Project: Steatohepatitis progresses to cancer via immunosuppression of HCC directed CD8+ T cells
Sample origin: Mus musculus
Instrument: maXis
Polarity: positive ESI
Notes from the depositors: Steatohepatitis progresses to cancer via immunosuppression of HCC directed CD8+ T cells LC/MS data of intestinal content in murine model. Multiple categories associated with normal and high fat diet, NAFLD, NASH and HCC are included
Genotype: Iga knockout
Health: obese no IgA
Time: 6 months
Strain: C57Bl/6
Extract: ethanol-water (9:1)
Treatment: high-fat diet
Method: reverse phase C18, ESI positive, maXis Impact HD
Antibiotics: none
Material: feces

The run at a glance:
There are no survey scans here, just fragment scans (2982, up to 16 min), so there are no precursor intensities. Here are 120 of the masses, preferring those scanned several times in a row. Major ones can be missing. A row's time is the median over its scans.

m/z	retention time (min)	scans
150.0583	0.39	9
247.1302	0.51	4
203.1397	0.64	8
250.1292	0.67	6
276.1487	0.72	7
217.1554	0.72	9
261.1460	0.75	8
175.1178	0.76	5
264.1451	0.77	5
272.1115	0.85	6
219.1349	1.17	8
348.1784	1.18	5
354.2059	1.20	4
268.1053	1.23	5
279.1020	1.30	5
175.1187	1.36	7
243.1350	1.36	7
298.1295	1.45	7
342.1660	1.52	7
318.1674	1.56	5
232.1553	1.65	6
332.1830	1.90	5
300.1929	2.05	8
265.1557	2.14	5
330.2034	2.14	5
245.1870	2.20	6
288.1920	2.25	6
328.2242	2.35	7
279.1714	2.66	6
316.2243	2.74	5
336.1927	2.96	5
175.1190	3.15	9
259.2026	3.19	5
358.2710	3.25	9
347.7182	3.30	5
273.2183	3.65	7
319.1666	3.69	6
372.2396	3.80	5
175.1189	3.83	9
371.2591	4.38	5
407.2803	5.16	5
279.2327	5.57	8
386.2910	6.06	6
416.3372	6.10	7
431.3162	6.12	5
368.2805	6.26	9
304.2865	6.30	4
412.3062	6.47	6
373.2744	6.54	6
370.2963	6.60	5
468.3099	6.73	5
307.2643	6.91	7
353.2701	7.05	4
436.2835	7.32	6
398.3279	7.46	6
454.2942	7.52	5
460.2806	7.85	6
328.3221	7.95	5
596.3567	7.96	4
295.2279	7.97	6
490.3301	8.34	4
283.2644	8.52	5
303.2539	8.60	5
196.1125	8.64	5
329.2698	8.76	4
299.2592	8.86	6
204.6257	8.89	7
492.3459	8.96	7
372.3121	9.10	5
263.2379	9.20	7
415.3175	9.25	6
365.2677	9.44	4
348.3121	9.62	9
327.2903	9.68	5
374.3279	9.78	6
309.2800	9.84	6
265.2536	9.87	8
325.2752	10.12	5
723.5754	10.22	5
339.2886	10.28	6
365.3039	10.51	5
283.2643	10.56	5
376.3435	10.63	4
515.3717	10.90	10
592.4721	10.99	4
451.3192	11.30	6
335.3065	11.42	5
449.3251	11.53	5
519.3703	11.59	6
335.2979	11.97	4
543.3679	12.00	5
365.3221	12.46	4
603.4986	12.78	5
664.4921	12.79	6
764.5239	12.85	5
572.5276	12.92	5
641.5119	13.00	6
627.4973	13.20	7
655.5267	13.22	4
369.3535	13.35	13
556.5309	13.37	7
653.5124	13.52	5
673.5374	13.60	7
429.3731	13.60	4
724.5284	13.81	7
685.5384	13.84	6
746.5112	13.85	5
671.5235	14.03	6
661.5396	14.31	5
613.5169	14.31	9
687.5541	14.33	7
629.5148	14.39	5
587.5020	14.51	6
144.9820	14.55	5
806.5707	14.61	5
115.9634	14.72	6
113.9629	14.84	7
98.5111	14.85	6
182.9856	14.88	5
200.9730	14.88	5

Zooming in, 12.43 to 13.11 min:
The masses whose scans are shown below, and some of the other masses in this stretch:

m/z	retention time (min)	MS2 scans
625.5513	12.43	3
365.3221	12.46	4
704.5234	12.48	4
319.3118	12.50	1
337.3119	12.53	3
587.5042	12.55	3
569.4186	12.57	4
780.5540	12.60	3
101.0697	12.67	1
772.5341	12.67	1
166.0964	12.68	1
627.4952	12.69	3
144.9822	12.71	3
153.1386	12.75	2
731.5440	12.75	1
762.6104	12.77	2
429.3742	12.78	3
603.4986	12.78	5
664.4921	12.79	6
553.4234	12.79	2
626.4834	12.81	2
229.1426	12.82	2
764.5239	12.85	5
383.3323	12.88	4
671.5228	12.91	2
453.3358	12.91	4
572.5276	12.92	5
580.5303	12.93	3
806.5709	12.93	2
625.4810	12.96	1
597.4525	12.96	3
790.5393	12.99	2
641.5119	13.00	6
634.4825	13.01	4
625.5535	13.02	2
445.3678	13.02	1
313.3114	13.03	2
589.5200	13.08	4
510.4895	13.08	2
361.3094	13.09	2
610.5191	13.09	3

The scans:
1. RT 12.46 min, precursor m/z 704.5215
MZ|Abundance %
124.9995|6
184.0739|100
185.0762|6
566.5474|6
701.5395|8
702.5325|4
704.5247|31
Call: PC 30:1, C38H74NO8P, [M+H]+; phosphatidylcholine by its class-specific fragments.
Peaks:
- 704.5247 precursor
- 566.5474 C36H72NO3+
- 184.0739 C5H15NO4P+
- 124.9995 C2H6O4P+

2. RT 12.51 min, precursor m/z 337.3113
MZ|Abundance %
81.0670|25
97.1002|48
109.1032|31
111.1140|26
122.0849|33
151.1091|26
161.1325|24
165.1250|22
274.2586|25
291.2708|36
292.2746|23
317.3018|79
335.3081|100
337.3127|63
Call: Fragments with one fitting formula: 97.1002 C7H13+.

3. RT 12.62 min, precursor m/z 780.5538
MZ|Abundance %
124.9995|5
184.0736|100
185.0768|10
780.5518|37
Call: PC 36:5, C44H78NO8P, [M+H]+; phosphatidylcholine by its class-specific fragments. Sum composition; the individual chains are not resolved.
Peaks:
- 780.5518 precursor
- 184.0736 C5H15NO4P+
- 124.9995 C2H6O4P+

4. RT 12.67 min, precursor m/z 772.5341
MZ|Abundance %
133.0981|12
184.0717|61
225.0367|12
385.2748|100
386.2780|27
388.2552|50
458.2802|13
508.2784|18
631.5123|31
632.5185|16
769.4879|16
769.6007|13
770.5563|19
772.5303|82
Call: Best ion formula, uncertain: C45H75NO7P+. A better scan would help confirm this.
Peaks:
- 772.5303 precursor
- 458.2802 C27H41NO3P+
- 385.2748 C25H37O3+

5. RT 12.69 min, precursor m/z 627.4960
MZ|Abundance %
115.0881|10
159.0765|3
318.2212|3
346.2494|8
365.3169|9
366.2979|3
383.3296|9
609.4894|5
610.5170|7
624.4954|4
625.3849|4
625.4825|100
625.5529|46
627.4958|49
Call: Best ion formula, uncertain: C38H68NaO5+. This ion alone may not settle the call.

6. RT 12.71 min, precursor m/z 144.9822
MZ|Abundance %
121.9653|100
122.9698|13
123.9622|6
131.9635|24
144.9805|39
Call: Reads as inorganic or metal-containing ion.

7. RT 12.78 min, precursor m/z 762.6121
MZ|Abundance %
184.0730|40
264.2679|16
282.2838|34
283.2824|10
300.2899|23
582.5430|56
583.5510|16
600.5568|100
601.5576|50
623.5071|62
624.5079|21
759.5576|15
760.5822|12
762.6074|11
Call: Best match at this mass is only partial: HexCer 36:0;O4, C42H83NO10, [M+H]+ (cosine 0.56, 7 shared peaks). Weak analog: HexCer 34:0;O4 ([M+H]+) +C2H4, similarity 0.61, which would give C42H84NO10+. Precursor loses C6H10O5 to 600.5568.

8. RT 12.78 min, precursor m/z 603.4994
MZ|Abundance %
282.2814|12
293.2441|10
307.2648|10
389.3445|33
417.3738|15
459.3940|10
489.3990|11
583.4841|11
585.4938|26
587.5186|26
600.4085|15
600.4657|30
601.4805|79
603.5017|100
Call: The ion is C38H67O5+.

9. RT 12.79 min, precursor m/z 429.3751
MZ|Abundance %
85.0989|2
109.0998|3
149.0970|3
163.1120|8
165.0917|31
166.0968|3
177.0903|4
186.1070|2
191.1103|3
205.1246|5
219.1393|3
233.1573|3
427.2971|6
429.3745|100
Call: The ion is C29H49O2+. A better scan would help confirm this.
Peaks:
- 429.3745 precursor
- 177.0903 C11H13O2+
- 165.0917 C10H13O2+
- 163.1120 C11H15O+

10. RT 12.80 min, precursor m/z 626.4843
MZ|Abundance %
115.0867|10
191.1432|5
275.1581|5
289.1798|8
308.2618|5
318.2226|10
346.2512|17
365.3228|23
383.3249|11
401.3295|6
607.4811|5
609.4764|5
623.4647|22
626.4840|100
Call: Fragments with one fitting formula: 115.0867 C5H11N2O+.

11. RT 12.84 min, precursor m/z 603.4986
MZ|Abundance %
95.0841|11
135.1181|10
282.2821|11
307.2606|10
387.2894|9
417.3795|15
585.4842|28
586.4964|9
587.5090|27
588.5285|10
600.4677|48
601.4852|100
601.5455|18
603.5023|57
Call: Precursor loses H2O to 585.4842.

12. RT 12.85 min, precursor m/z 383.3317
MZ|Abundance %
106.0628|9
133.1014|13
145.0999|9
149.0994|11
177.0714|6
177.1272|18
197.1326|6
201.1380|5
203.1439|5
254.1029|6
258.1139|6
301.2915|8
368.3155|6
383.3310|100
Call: Best ion formula, uncertain: C27H43O+.

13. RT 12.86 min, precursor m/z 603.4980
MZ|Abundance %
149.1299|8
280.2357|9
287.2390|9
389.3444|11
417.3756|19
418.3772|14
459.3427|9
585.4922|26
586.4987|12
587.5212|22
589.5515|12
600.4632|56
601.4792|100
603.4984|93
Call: Best ion formula, uncertain: C38H67O5+.

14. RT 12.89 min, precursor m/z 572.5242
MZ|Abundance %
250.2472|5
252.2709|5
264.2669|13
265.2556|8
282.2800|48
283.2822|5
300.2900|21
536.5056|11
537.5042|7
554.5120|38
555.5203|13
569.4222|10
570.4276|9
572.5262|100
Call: Ion C34H70NO5+, likely [M+H]+ of C34H69NO5; structure open.
Peaks:
- 572.5262 precursor
- 554.5120 C34H68NO4+
- 536.5056 C34H66NO3+
- 300.2900 C18H38NO2+
- 282.2800 C18H36NO+
- 264.2669 C18H34N+

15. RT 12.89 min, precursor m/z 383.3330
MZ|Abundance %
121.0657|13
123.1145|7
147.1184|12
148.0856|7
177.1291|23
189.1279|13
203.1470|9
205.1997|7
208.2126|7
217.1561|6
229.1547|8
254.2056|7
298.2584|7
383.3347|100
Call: Unassigned.

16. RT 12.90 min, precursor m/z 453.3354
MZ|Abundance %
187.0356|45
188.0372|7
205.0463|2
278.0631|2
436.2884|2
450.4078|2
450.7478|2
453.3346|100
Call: Best ion formula, uncertain: C30H45O3+. A better scan would help confirm this.

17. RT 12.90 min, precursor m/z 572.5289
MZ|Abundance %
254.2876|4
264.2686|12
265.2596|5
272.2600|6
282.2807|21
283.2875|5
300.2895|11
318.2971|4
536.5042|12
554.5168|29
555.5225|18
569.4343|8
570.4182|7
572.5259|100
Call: Ion C34H70NO5+, likely [M+H]+ of C34H69NO5; structure open. A better scan would help confirm this.
Peaks:
- 572.5259 precursor
- 554.5168 C34H68NO4+
- 536.5042 C34H66NO3+
- 300.2895 C18H38NO2+
- 264.2686 C18H34N+

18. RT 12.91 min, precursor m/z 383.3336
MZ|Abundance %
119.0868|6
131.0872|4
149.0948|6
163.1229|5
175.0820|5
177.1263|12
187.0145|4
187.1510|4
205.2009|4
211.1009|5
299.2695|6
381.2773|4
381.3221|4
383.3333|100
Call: Fragments with one fitting formula: 163.1229 C10H15N2+.

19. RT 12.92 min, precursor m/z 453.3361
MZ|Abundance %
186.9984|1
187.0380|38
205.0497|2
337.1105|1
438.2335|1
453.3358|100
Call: Best ion formula, uncertain: C30H45O3+. A better scan would help confirm this.
Peaks:
- 453.3358 precursor
- 187.0380 C11H7O3+

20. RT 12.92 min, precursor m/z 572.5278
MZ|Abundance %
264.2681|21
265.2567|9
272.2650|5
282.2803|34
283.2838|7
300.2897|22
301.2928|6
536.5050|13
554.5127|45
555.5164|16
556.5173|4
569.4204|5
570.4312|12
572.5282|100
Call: Ion C34H70NO5+, likely [M+H]+ of C34H69NO5; structure open. A better scan would help confirm this.
Peaks:
- 572.5282 precursor
- 554.5127 C34H68NO4+
- 536.5050 C34H66NO3+
- 300.2897 C18H38NO2+
- 282.2803 C18H36NO+
- 264.2681 C18H34N+

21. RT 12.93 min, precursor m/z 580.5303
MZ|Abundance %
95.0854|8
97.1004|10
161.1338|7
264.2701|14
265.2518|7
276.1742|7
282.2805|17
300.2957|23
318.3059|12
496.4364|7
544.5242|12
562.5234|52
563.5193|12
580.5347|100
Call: Fragments with one fitting formula: 97.1004 C7H13+, 95.0854 C7H11+.

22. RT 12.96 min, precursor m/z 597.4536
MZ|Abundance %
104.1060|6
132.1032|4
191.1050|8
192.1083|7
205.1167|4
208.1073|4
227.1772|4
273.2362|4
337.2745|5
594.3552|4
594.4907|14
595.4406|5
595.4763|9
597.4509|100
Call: Fragments with one fitting formula: 104.1060 C5H14NO+.

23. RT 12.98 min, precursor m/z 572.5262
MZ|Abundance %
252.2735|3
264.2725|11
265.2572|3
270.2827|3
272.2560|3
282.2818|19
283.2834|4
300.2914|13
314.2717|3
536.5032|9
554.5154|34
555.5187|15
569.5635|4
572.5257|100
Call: A weak lead: Cer 34:0;O4, C34H69NO5, [M+H]+. A better scan would help confirm this.
Peaks:
- 572.5257 precursor
- 554.5154 C34H68NO4+
- 536.5032 C34H66NO3+

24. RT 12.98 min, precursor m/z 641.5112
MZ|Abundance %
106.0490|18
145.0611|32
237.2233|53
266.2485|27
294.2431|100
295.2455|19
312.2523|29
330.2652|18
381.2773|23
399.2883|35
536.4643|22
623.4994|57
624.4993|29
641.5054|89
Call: Ion C36H69N2O7+, likely [M+H]+ of C36H68N2O7; structure open. Class: Carboxylic acids and derivatives.
Peaks:
- 641.5054 precursor
- 623.4994 C36H67N2O6+
- 536.4643 C33H62NO4+
- 330.2652 C18H36NO4+
- 312.2523 C18H34NO3+
- 294.2431 C18H32NO2+
- 266.2485 C17H32NO+
- 145.0611 C5H9N2O3+
- 106.0490 C3H8NO3+
Possible structures for C36H68N2O7 [M+H]+ (probability):
- 14% Topostin D (D640), CCCCCCCCCCCCCC(CC(=O)NCC(=O)NC(CO)C(=O)O)OC(=O)CCCCCCCCCCCC(C)C
- 14% CC(C)CCCCCCCCCCCC(=O)OC(CCCCCCCCCCC(C)C)CC(=O)NCC(=O)NC(CO)C(=O)O
- 4% NAGlySer 15:0/16:0, CCCCCCCCCCCCCCC(=O)OC(CCCCCCCC)CCCCCCC(=O)NCC(=O)NC(CO)C(=O)O
- 68% none of these

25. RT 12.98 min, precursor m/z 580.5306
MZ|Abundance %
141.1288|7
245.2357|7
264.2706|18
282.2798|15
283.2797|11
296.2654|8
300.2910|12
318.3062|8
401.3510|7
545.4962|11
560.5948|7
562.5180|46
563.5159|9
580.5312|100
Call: The ion is C36H70NO4+.

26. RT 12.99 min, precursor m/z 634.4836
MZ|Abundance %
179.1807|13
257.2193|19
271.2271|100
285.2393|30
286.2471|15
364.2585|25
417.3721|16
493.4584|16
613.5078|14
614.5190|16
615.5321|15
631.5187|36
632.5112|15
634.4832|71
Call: Best ion formula, uncertain: C34H69NO7P+.

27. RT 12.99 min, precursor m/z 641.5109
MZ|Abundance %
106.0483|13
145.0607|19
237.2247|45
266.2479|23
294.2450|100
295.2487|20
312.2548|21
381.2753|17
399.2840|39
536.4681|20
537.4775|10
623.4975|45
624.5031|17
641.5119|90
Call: The ion is C36H69N2O7+. Class: Carboxylic acids and derivatives.
Peaks:
- 641.5119 precursor
- 623.4975 C36H67N2O6+
- 536.4681 C33H62NO4+
- 399.2840 C21H39N2O5+
- 381.2753 C21H37N2O4+
- 312.2548 C18H34NO3+
- 266.2479 C17H32NO+
- 145.0607 C5H9N2O3+

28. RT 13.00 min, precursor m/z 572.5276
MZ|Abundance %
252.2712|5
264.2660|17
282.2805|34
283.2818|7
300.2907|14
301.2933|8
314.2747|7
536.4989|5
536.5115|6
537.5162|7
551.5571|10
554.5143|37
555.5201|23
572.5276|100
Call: Ion C34H70NO5+, likely [M+H]+ of C34H69NO5; structure open. A better scan would help confirm this.
Peaks:
- 572.5276 precursor
- 554.5143 C34H68NO4+
- 300.2907 C18H38NO2+
- 282.2805 C18H36NO+

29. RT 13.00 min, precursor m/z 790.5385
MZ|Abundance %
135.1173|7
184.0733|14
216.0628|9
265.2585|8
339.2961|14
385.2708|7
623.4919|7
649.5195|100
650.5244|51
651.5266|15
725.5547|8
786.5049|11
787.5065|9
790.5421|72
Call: The ion is C45H77NO8P+. Class: Glycerophospholipids.
Peaks:
- 790.5421 precursor
- 650.5244 C39H73NO4P+
- 649.5195 C43H69O4+
- 385.2708 C18H42O6P+
- 216.0628 C5H15NO6P+
- 184.0733 C5H15NO4P+
- 135.1173 C10H15+

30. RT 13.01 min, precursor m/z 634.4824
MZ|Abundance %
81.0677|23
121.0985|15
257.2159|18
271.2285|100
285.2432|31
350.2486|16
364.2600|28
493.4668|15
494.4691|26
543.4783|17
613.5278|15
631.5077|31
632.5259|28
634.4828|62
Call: Best ion formula, uncertain: C34H69NO7P+.

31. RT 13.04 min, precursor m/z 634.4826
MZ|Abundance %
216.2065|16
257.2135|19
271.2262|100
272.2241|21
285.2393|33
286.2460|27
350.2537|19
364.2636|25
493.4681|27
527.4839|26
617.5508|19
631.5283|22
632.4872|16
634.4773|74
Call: Best ion formula, uncertain: C34H69NO7P+.

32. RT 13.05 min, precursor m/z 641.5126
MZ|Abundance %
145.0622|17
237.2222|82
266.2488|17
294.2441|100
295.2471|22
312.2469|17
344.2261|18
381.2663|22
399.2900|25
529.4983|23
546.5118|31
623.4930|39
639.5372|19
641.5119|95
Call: Likely NAGlySer 15:0/16:0, CCCCCCCCCCCCCCC(=O)OC(CCCCCCCC)CCCCCCC(=O)NCC(=O)NC(CO)C(=O)O or a close isomer (C36H68N2O7, [M+H]+).

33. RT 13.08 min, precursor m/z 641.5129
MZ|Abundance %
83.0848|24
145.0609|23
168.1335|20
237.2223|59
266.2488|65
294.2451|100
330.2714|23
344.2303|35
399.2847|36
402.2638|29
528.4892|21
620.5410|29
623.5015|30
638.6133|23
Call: Best ion formula, uncertain: C36H69N2O7+.

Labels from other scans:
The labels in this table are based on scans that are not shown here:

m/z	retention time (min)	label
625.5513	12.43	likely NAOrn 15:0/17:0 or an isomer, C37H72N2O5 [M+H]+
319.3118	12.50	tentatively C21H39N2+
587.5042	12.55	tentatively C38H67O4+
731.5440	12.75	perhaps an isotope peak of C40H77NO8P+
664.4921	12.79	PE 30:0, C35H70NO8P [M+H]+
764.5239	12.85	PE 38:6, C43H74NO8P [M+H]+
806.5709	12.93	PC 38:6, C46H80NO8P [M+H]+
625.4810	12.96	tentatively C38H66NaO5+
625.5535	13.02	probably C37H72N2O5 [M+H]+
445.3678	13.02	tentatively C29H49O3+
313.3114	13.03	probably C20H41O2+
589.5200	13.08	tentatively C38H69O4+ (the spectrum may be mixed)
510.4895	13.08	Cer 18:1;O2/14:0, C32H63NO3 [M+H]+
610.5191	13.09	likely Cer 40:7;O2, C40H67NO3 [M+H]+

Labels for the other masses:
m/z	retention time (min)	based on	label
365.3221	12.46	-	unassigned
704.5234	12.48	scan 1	PC 30:1, C38H74NO8P [M+H]+
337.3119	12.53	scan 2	unassigned
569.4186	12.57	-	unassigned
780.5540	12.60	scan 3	PC 36:5, C44H78NO8P [M+H]+
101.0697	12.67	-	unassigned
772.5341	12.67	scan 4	tentatively C45H75NO7P+
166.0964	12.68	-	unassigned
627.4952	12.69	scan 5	tentatively C38H68NaO5+
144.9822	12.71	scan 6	probably an inorganic or metal-containing ion
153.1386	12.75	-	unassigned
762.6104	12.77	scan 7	unassigned
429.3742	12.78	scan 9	probably C29H49O2+
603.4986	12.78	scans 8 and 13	probably C38H67O5+
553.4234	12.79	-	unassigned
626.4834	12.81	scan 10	unassigned
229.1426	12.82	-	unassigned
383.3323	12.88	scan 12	tentatively C27H43O+
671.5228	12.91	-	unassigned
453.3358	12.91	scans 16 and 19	tentatively C30H45O3+
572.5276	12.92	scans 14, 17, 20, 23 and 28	tentatively Cer 34:0;O4, C34H69NO5 [M+H]+
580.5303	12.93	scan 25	probably C36H70NO4+
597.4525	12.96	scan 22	unassigned
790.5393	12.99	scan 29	C45H77NO8P+
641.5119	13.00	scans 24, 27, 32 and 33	likely NAGlySer 15:0/16:0 or an isomer, C36H68N2O7 [M+H]+
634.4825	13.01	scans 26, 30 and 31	tentatively C34H69NO7P+
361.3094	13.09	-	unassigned